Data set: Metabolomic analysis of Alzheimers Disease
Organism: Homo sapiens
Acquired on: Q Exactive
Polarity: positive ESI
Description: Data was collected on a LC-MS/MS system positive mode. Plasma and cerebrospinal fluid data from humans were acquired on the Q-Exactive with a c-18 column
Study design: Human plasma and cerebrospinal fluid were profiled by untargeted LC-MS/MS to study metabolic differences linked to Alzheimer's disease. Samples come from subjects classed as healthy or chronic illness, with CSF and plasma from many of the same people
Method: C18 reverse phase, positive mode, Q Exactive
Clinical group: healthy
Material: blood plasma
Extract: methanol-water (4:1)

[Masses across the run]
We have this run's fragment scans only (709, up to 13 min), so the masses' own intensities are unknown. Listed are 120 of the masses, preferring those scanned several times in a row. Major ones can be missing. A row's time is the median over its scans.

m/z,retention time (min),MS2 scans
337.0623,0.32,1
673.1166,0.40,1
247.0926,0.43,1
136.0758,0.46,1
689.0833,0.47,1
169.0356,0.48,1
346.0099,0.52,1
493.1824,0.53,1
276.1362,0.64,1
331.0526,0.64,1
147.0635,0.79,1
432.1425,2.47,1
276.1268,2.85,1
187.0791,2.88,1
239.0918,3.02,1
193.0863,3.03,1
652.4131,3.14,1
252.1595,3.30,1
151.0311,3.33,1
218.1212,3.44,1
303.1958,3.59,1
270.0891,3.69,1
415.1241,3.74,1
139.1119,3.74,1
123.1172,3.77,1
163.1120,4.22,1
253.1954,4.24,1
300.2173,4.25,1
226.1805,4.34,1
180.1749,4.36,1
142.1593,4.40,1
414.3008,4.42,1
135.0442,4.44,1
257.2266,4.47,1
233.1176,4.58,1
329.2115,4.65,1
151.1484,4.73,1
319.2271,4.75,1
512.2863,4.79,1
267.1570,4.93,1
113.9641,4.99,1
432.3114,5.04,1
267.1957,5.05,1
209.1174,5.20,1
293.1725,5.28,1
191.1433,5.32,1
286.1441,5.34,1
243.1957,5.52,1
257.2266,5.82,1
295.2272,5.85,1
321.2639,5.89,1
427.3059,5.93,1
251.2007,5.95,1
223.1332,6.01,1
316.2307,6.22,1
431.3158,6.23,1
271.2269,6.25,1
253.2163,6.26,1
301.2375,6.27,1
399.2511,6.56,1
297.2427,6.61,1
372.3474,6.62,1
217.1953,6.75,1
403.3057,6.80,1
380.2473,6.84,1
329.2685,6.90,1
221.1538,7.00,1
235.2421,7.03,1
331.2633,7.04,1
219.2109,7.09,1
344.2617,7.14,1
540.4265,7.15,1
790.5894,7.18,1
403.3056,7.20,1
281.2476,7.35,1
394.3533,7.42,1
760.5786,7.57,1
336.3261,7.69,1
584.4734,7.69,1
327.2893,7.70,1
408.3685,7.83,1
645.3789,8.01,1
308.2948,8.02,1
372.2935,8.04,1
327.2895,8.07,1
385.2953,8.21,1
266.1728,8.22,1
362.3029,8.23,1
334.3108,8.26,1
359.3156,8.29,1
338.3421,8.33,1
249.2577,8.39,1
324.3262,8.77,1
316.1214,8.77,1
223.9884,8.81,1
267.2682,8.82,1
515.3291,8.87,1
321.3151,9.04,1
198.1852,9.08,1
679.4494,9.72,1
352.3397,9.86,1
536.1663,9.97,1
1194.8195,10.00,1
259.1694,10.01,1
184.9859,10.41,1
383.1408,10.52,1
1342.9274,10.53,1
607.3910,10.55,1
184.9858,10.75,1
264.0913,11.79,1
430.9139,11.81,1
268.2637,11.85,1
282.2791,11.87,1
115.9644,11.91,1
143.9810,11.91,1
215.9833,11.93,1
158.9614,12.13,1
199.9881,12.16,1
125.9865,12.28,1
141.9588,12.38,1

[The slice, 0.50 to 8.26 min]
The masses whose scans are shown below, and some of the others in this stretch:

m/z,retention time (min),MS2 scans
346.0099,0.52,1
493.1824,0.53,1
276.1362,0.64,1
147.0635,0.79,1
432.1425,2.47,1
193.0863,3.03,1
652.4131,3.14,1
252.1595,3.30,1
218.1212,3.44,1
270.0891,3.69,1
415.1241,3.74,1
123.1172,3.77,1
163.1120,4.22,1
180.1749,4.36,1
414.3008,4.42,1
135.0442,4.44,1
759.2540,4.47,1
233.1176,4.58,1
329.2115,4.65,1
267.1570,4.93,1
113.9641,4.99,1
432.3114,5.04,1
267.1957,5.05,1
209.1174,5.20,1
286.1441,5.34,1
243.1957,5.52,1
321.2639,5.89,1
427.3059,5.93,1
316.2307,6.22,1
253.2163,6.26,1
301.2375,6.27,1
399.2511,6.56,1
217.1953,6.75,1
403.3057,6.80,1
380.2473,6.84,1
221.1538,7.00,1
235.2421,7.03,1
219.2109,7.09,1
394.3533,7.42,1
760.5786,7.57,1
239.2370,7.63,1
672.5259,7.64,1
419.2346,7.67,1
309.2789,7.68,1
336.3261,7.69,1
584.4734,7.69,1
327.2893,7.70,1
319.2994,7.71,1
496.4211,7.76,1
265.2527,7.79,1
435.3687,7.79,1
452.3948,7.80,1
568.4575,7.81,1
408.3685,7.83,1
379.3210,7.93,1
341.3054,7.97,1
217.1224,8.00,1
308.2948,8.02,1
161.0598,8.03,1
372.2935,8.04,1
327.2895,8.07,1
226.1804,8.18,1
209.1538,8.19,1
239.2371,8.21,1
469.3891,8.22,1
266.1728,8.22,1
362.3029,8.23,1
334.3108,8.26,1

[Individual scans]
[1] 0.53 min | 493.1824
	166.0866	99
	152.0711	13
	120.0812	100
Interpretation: Ranked ion formulas (unconfirmed): C23H29N2O10+ 0.60. If C23H29N2O10+: assigned product ions: 166.0866 C9H12NO2+, 152.0711 C8H10NO2+, 120.0812 C8H10N+. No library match.

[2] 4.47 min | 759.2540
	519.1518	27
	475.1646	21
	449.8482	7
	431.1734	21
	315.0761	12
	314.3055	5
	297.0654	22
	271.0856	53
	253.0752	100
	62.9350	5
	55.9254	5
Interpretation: Ranked ion formulas (unconfirmed): C41H40N2NaO11+ 0.10. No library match.

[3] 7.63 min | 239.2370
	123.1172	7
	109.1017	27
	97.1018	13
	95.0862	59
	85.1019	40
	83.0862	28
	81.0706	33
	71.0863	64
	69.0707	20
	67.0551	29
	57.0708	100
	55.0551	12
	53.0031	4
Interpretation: The ion is C16H31O+. (p = 1.00). Class: Fatty Acyls.
Assigned peaks:
  55.0551 C4H7+
  57.0708 C4H9+
  67.0551 C5H7+
  69.0707 C5H9+
  71.0863 C5H11+
  81.0706 C6H9+
  83.0862 C6H11+
  85.1019 C6H13+
  95.0862 C7H11+
  97.1018 C7H13+
  109.1017 C8H13+
  123.1172 C9H15+

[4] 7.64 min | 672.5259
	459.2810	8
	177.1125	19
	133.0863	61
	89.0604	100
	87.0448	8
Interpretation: Ion C34H74NO11+, likely [M+NH4]+ of C34H70O11; structure open. (p = 0.93). Class: Organooxygen compounds.
Assigned peaks:
  87.0448 C4H7O2+
  89.0604 C4H9O2+
  133.0863 C6H13O3+
  177.1125 C8H17O4+
  459.2810 C20H43O11+
Possible structures for C34H70O11 [M+NH4]+ (probability):
  CCCCCCCCCCCCCCOCCOCCOCCOCCOCCOCCOCCOCCOCCOCCO: 0.28
  CCCCCCCCCCCCC(C)OCCOCCOCCOCCOCCOCCOCCOCCOCCOCCO (in silico): 0.05
  none of these: 0.67

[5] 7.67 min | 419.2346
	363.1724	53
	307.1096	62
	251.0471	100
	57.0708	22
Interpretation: The ion is C24H36O4P+. (p = 0.99). Class: Organic phosphoric acids and derivatives. May be an in-source fragment.
Assigned peaks:
  57.0708 C4H9+
  251.0471 C12H12O4P+
  307.1096 C16H20O4P+
  363.1724 C20H28O4P+

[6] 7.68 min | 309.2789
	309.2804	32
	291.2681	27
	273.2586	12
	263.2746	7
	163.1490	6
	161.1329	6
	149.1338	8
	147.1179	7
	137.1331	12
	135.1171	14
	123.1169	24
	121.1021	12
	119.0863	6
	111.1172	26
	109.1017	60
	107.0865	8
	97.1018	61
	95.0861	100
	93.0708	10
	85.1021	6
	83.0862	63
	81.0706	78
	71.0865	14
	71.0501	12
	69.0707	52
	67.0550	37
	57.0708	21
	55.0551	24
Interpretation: The ion is C20H37O2+. (p = 1.00). Class: Fatty Acyls.
Assigned peaks:
  55.0551 C4H7+
  57.0708 C4H9+
  67.0550 C5H7+
  69.0707 C5H9+
  71.0501 C4H7O+
  71.0865 C5H11+
  81.0706 C6H9+
  83.0862 C6H11+
  85.1021 C6H13+
  93.0708 C7H9+
  95.0861 C7H11+
  97.1018 C7H13+
  107.0865 C8H11+
  109.1017 C8H13+
  111.1172 C8H15+
  119.0863 C9H11+
  121.1021 C9H13+
  123.1169 C9H15+
  135.1171 C10H15+
  137.1331 C10H17+
  147.1179 C11H15+
  149.1338 C11H17+
  161.1329 C12H17+
  163.1490 C12H19+
  263.2746 C19H35+
  273.2586 C20H33+
  309.2804 precursor

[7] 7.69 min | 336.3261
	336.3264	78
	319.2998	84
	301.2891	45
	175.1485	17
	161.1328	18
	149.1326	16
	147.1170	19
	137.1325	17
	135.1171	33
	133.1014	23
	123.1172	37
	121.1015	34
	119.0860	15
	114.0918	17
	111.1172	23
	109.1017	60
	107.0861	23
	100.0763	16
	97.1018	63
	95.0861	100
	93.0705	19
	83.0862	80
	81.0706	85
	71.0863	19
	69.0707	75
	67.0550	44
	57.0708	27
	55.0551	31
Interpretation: The ion is C22H42NO+. (p = 0.99).
Assigned peaks:
  55.0551 C4H7+
  57.0708 C4H9+
  67.0550 C5H7+
  69.0707 C5H9+
  71.0863 C5H11+
  81.0706 C6H9+
  83.0862 C6H11+
  93.0705 C7H9+
  95.0861 C7H11+
  97.1018 C7H13+
  100.0763 C5H10NO+
  107.0861 C8H11+
  109.1017 C8H13+
  111.1172 C8H15+
  114.0918 C6H12NO+
  119.0860 C9H11+
  121.1015 C9H13+
  123.1172 C9H15+
  133.1014 C10H13+
  135.1171 C10H15+
  137.1325 C10H17+
  147.1170 C11H15+
  149.1326 C11H17+
  161.1328 C12H17+
  175.1485 C13H19+
  301.2891 C22H37+
  319.2998 C22H39O+
  336.3264 precursor

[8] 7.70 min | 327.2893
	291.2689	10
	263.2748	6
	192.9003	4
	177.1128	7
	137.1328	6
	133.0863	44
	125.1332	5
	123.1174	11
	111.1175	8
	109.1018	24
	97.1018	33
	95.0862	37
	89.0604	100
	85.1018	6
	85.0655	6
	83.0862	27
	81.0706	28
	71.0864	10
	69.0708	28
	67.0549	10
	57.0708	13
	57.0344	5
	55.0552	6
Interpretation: Tentatively the lipid MG 17:0 (C20H40O4, [M+H-H2O]+). (p = 0.57).
Assigned peaks:
  55.0552 C4H7+
  57.0344 C3H5O+
  57.0708 C4H9+
  67.0549 C5H7+
  69.0708 C5H9+
  71.0864 C5H11+
  81.0706 C6H9+
  83.0862 C6H11+
  85.0655 C5H9O+
  85.1018 C6H13+
  95.0862 C7H11+
  97.1018 C7H13+
  109.1018 C8H13+
  111.1175 C8H15+
  123.1174 C9H15+
  125.1332 C9H17+
  137.1328 C10H17+
  263.2748 C19H35+
  291.2689 C20H35O+

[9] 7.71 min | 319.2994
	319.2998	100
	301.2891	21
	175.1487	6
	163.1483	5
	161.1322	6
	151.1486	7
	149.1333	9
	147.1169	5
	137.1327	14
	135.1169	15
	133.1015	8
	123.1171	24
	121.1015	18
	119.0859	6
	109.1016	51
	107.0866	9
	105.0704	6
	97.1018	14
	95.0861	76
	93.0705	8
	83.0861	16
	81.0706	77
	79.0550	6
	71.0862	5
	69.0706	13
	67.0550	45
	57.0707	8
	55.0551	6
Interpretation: The ion is C22H39O+. (p = 1.00). Class: Fatty Acyls.
Assigned peaks:
  55.0551 C4H7+
  57.0707 C4H9+
  67.0550 C5H7+
  69.0706 C5H9+
  71.0862 C5H11+
  79.0550 C6H7+
  81.0706 C6H9+
  83.0861 C6H11+
  93.0705 C7H9+
  95.0861 C7H11+
  97.1018 C7H13+
  105.0704 C8H9+
  107.0866 C8H11+
  109.1016 C8H13+
  119.0859 C9H11+
  121.1015 C9H13+
  123.1171 C9H15+
  133.1015 C10H13+
  135.1169 C10H15+
  137.1327 C10H17+
  147.1169 C11H15+
  149.1333 C11H17+
  151.1486 C11H19+
  161.1322 C12H17+
  163.1483 C12H19+
  175.1487 C13H19+
  301.2891 C22H37+
  319.2998 precursor

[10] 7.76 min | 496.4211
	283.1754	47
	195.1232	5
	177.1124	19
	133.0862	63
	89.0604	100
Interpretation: Ion C26H58NO7+, likely [M+NH4]+ of C26H54O7; structure open. (p = 0.92). Class: Organooxygen compounds.
Assigned peaks:
  195.1232 C8H19O5+
  283.1754 C12H27O7+

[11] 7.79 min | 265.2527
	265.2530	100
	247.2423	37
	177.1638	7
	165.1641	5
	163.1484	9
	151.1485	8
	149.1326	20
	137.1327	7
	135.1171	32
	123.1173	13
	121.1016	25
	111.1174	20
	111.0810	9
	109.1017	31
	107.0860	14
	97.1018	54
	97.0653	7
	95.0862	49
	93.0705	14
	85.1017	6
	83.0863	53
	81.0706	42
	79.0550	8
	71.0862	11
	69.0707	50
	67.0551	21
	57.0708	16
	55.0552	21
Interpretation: The ion is C18H33O+. (p = 1.00). Class: Fatty Acyls.
Assigned peaks:
  55.0552 C4H7+
  57.0708 C4H9+
  67.0551 C5H7+
  69.0707 C5H9+
  71.0862 C5H11+
  79.0550 C6H7+
  81.0706 C6H9+
  83.0863 C6H11+
  85.1017 C6H13+
  93.0705 C7H9+
  95.0862 C7H11+
  97.0653 C6H9O+
  97.1018 C7H13+
  107.0860 C8H11+
  109.1017 C8H13+
  111.0810 C7H11O+
  111.1174 C8H15+
  121.1016 C9H13+
  123.1173 C9H15+
  135.1171 C10H15+
  137.1327 C10H17+
  149.1326 C11H17+
  151.1485 C11H19+
  163.1484 C12H19+
  165.1641 C12H21+
  177.1638 C13H21+
  247.2423 C18H31+
  265.2530 precursor

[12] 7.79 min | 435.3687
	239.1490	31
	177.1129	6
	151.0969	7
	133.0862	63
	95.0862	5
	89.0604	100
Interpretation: [M+H]+ of C24H50O6; a weak lead is CCCCCCCCCCCCCCOCCOCCOCCOCCOCCO or something close to it. (p = 0.53). Class: Organooxygen compounds.
Assigned peaks:
  95.0862 C7H11+
  151.0969 C6H15O4+
  239.1490 C10H23O6+

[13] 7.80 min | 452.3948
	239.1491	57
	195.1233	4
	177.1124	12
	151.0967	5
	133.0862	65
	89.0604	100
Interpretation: Elutes with scan 12, and together they fit one molecule, C24H50O6, as [M+H]+ there and [M+NH4]+ here. [M+NH4]+ of C24H50O6; probably CCCCCCCCCCCCCCOCCOCCOCCOCCOCCO or a near isomer. (p = 0.75). Class: Organooxygen compounds.
Assigned peaks:
  151.0967 C6H15O4+
  195.1233 C8H19O5+
  239.1491 C10H23O6+

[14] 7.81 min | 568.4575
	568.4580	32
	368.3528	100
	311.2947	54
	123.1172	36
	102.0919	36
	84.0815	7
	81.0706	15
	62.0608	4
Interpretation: The ion is C33H62NO6+. (p = 0.99). Class: Fatty Acyls.
Assigned peaks:
  62.0608 C2H8NO+
  81.0706 C6H9+
  84.0815 C5H10N+
  102.0919 C5H12NO+
  123.1172 C9H15+
  311.2947 C20H39O2+
  368.3528 C23H46NO2+
  568.4580 precursor

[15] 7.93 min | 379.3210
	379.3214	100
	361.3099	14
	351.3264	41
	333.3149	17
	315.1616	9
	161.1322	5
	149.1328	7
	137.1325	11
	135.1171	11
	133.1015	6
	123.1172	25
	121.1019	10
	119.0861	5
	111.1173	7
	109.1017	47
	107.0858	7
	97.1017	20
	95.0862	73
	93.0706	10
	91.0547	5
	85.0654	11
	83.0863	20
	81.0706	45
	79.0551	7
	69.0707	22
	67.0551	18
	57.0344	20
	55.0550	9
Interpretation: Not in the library, but it fragments like FA 20:2 offset by +70.0419 = +C4H6O. (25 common, 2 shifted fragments) Likely C24H42O3, observed as [M+H]+. The scaffold is a hypothesis.
Assigned peaks:
  67.0551 C5H7+
  79.0551 C6H7+
  81.0706 C6H9+
  83.0863 C6H11+
  85.0654 C5H9O+
  91.0547 C7H7+
  93.0706 C7H9+
  95.0862 C7H11+
  97.1017 C7H13+
  107.0858 C8H11+
  109.1017 C8H13+
  111.1173 C8H15+
  119.0861 C9H11+
  121.1019 C9H13+
  123.1172 C9H15+
  133.1015 C10H13+
  135.1171 C10H15+
  137.1325 C10H17+
  149.1328 C11H17+
  161.1322 C12H17+
  379.3214 precursor

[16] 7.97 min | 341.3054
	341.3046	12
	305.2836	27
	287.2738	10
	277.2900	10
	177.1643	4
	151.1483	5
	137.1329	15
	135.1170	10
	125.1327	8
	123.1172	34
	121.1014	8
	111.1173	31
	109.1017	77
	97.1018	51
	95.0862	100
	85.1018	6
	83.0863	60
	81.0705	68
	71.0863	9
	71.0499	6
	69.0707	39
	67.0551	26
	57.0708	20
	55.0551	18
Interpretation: The ion is C21H41O3+. (p = 1.00).
Assigned peaks:
  55.0551 C4H7+
  57.0708 C4H9+
  67.0551 C5H7+
  69.0707 C5H9+
  71.0499 C4H7O+
  71.0863 C5H11+
  81.0705 C6H9+
  83.0863 C6H11+
  85.1018 C6H13+
  95.0862 C7H11+
  97.1018 C7H13+
  109.1017 C8H13+
  111.1173 C8H15+
  121.1014 C9H13+
  123.1172 C9H15+
  125.1327 C9H17+
  135.1170 C10H15+
  137.1329 C10H17+
  151.1483 C11H19+
  177.1643 C13H21+
  277.2900 C20H37+
  287.2738 C21H35+
  341.3046 precursor
Possible structures for C21H40O3 [M+H]+ (probability):
  (2-heptadec-8-enyl-1,3-dioxolan-4-yl)methanol, CCCCCCCCC=CCCCCCCCC1OCC(CO)O1: 0.14
  none of these: 0.86

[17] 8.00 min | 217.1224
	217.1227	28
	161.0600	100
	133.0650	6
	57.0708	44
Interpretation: The ion is C14H17O2+. (p = 1.00).
Assigned peaks:
  57.0708 C4H9+
  133.0650 C9H9O+
  161.0600 C10H9O2+
  217.1227 precursor

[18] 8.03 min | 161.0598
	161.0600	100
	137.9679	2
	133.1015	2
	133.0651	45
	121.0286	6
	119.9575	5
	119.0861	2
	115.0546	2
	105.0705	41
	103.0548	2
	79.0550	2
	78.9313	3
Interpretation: The ion is C10H9O2+. (p = 1.00).
Assigned peaks:
  79.0550 C6H7+
  103.0548 C8H7+
  105.0705 C8H9+
  115.0546 C9H7+
  121.0286 C7H5O2+
  133.0651 C9H9O+
  161.0600 precursor

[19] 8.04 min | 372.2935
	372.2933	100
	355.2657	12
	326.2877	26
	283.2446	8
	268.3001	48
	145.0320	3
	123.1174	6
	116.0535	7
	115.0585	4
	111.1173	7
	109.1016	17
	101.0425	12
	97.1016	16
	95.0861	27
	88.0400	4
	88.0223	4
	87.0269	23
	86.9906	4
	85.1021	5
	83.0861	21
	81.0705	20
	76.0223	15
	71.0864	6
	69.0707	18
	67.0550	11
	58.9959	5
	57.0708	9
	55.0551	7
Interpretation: Ion C21H42NO2S+, likely [M+H]+ of C21H41NO2S; structure open. (p = 0.92). Class: Carboxylic acids and derivatives.
Assigned peaks:
  55.0551 C4H7+
  57.0708 C4H9+
  58.9959 C2H3S+
  67.0550 C5H7+
  69.0707 C5H9+
  71.0864 C5H11+
  76.0223 C2H6NS+
  81.0705 C6H9+
  83.0861 C6H11+
  85.1021 C6H13+
  86.9906 C3H3OS+
  87.0269 C4H7S+
  88.0223 C3H6NS+
  88.0400 C3H6NO2+
  95.0861 C7H11+
  97.1016 C7H13+
  101.0425 C5H9S+
  109.1016 C8H13+
  111.1173 C8H15+
  115.0585 C6H11S+
  116.0535 C5H10NS+
  123.1174 C9H15+
  145.0320 C6H9O2S+
  268.3001 C18H38N+
  326.2877 C20H40NS+
  372.2933 precursor
Possible structures for C21H41NO2S [M+H]+ (probability):
  CCCCCCCCCCCCCCCCCC1NC(C(=O)O)CS1 (in silico): 0.20
  none of these: 0.80

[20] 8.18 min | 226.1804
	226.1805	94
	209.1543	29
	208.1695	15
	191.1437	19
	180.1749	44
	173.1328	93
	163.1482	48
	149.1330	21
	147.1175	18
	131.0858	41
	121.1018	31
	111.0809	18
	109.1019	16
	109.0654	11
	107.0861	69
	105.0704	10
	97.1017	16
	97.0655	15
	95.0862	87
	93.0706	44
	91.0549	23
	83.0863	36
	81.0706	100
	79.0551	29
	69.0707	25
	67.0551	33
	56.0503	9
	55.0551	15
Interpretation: Level 3: related to the [M+H-H2O]+ ion of Brassylic acid, O=C(O)CCCCCCCCCCCC(=O)O, with +HN -O (-0.9840 Da). 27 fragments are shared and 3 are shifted. That gives C13H24NO2+. Suggests O replaced by NH (such as acid to amide). The scaffold is a hypothesis.
Assigned peaks:
  79.0551 C6H7+
  81.0706 C6H9+
  83.0863 C6H11+
  91.0549 C7H7+
  93.0706 C7H9+
  95.0862 C7H11+
  97.0655 C6H9O+
  97.1017 C7H13+
  105.0704 C8H9+
  107.0861 C8H11+
  109.1019 C8H13+
  111.0809 C7H11O+
  121.1018 C9H13+
  131.0858 C10H11+
  147.1175 C11H15+
  149.1330 C11H17+
  163.1482 C12H19+
  173.1328 C13H17+
  180.1749 C12H22N+
  191.1437 C13H19O+
  208.1695 C13H22NO+
  209.1543 C13H21O2+
  226.1805 precursor

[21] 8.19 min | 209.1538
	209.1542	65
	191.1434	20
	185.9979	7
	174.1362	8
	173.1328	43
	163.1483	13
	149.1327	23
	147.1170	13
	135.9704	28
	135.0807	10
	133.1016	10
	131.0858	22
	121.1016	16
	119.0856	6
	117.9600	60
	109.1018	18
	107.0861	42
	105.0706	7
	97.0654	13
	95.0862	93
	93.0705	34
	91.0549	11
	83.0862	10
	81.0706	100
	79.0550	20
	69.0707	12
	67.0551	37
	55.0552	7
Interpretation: The ion is C13H21O2+. (p = 1.00).
Assigned peaks:
  55.0552 C4H7+
  67.0551 C5H7+
  69.0707 C5H9+
  79.0550 C6H7+
  81.0706 C6H9+
  83.0862 C6H11+
  91.0549 C7H7+
  93.0705 C7H9+
  95.0862 C7H11+
  97.0654 C6H9O+
  105.0706 C8H9+
  107.0861 C8H11+
  109.1018 C8H13+
  119.0856 C9H11+
  121.1016 C9H13+
  131.0858 C10H11+
  133.1016 C10H13+
  135.0807 C9H11O+
  147.1170 C11H15+
  149.1327 C11H17+
  163.1483 C12H19+
  173.1328 C13H17+
  191.1434 C13H19O+
  209.1542 precursor

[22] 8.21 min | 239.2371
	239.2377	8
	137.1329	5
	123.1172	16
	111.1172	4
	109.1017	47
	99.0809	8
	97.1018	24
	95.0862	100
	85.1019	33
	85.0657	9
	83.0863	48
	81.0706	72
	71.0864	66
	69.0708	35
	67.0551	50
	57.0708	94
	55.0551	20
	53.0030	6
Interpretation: The ion is C16H31O+. (p = 1.00). Class: Fatty Acyls.
Assigned peaks:
  55.0551 C4H7+
  57.0708 C4H9+
  67.0551 C5H7+
  69.0708 C5H9+
  71.0864 C5H11+
  81.0706 C6H9+
  83.0863 C6H11+
  85.0657 C5H9O+
  85.1019 C6H13+
  95.0862 C7H11+
  97.1018 C7H13+
  99.0809 C6H11O+
  109.1017 C8H13+
  111.1172 C8H15+
  123.1172 C9H15+
  137.1329 C10H17+
  239.2377 precursor

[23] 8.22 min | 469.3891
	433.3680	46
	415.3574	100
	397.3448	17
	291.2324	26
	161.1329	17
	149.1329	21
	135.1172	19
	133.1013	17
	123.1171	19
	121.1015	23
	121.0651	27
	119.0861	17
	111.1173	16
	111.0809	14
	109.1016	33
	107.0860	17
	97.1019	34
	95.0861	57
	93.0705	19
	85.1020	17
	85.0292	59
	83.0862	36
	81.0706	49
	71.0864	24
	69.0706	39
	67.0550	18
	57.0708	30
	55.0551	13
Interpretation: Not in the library, but it fragments like MG 24:1 offset by +27.9949 = +CO. 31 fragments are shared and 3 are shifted. So [M+H]+ of C28H52O5. The formula is firmer than the structure.
Assigned peaks:
  55.0551 C4H7+
  57.0708 C4H9+
  67.0550 C5H7+
  69.0706 C5H9+
  71.0864 C5H11+
  81.0706 C6H9+
  83.0862 C6H11+
  85.0292 C4H5O2+
  85.1020 C6H13+
  93.0705 C7H9+
  95.0861 C7H11+
  97.1019 C7H13+
  107.0860 C8H11+
  109.1016 C8H13+
  111.0809 C7H11O+
  111.1173 C8H15+
  119.0861 C9H11+
  121.0651 C8H9O+
  121.1015 C9H13+
  123.1171 C9H15+
  133.1013 C10H13+
  135.1172 C10H15+
  149.1329 C11H17+
  161.1329 C12H17+

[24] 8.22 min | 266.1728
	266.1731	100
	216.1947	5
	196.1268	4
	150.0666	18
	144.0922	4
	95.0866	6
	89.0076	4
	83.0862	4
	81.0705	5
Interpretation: Tentative composition C13H25NNaO3+. This ion alone may not settle the call. (p = 0.78).
Assigned peaks:
  81.0705 C6H9+
  83.0862 C6H11+
  95.0866 C7H11+
  266.1731 precursor

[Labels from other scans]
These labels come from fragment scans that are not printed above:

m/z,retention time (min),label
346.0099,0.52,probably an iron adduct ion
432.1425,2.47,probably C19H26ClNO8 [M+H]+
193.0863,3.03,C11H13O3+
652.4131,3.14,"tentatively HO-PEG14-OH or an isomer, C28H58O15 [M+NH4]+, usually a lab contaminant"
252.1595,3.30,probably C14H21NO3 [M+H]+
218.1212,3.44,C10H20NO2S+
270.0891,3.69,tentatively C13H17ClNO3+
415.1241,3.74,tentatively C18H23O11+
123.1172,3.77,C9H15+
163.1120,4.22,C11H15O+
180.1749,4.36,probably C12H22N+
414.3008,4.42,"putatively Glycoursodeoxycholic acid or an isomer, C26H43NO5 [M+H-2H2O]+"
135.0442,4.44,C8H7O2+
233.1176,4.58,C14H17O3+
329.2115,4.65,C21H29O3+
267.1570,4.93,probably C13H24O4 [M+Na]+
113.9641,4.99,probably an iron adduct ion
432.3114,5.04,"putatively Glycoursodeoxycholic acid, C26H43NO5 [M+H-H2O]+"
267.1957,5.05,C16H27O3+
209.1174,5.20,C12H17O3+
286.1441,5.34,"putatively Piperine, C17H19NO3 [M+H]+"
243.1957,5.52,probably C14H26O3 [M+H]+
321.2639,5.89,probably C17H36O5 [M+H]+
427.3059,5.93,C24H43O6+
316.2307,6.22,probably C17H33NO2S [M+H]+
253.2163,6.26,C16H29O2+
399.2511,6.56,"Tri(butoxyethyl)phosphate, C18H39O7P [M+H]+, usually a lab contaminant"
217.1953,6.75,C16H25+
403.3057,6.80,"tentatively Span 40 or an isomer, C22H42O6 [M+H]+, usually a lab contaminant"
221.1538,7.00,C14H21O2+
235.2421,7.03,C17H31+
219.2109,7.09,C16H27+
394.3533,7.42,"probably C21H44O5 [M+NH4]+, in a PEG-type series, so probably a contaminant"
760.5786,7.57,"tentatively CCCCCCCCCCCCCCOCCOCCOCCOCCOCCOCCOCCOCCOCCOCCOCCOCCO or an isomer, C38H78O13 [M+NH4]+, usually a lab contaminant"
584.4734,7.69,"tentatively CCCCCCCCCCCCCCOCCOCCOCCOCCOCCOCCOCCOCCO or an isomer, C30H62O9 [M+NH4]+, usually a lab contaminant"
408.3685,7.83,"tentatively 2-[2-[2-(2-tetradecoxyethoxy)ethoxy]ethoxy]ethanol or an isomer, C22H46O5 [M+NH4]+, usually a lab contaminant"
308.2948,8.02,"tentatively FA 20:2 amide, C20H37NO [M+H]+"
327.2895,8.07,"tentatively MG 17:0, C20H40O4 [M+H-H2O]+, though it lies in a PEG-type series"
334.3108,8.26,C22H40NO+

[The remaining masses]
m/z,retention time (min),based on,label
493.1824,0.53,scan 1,unassigned
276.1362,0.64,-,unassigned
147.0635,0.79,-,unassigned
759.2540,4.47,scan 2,unassigned
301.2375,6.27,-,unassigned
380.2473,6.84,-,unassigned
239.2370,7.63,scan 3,"C16H31O+, in a PEG-type series, so probably a contaminant"
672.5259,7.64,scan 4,"probably C34H70O11 [M+NH4]+, in a PEG-type series, so probably a contaminant"
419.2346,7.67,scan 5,C24H36O4P+
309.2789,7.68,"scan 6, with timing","probably [M+H-2H2O]+ of the molecule that gives 327.2893 (tentatively MG 17:0), though it lies in a PEG-type series"
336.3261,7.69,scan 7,C22H42NO+
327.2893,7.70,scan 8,"tentatively MG 17:0, C20H40O4 [M+H-H2O]+, though it lies in a PEG-type series"
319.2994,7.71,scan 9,C22H39O+
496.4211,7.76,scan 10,"probably C26H54O7 [M+NH4]+, in a PEG-type series, so probably a contaminant"
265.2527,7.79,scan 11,C18H33O+
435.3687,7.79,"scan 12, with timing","probably [M+H]+ of the molecule that gives 452.3948 (likely CCCCCCCCCCCCCCOCCOCCOCCOCCOCCO or an isomer), usually a lab contaminant"
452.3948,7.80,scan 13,"likely CCCCCCCCCCCCCCOCCOCCOCCOCCOCCO or an isomer, C24H50O6 [M+NH4]+, usually a lab contaminant"
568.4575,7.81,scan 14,C33H62NO6+
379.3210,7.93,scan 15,probably C24H42O3 [M+H]+
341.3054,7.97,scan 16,C21H41O3+
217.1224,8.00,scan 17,C14H17O2+
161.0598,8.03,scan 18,C10H9O2+
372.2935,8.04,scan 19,probably C21H41NO2S [M+H]+
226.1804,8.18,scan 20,C13H24NO2+
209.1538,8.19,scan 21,C13H21O2+
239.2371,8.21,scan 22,C16H31O+
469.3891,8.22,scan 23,probably C28H52O5 [M+H]+
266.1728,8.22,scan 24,tentatively C13H25NNaO3+
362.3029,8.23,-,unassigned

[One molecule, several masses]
- At 7.70 min, 2 masses probably come from one molecule, tentatively MG 17:0 (C20H40O4), though it lies in a PEG-type series: 327.2893 [M+H-H2O]+ and 309.2789 [M+H-2H2O]+.
- At 7.80 min, 2 masses probably come from one molecule, likely CCCCCCCCCCCCCCOCCOCCOCCOCCOCCO or an isomer (C24H50O6), usually a lab contaminant: 452.3948 [M+NH4]+ and 435.3687 [M+H]+.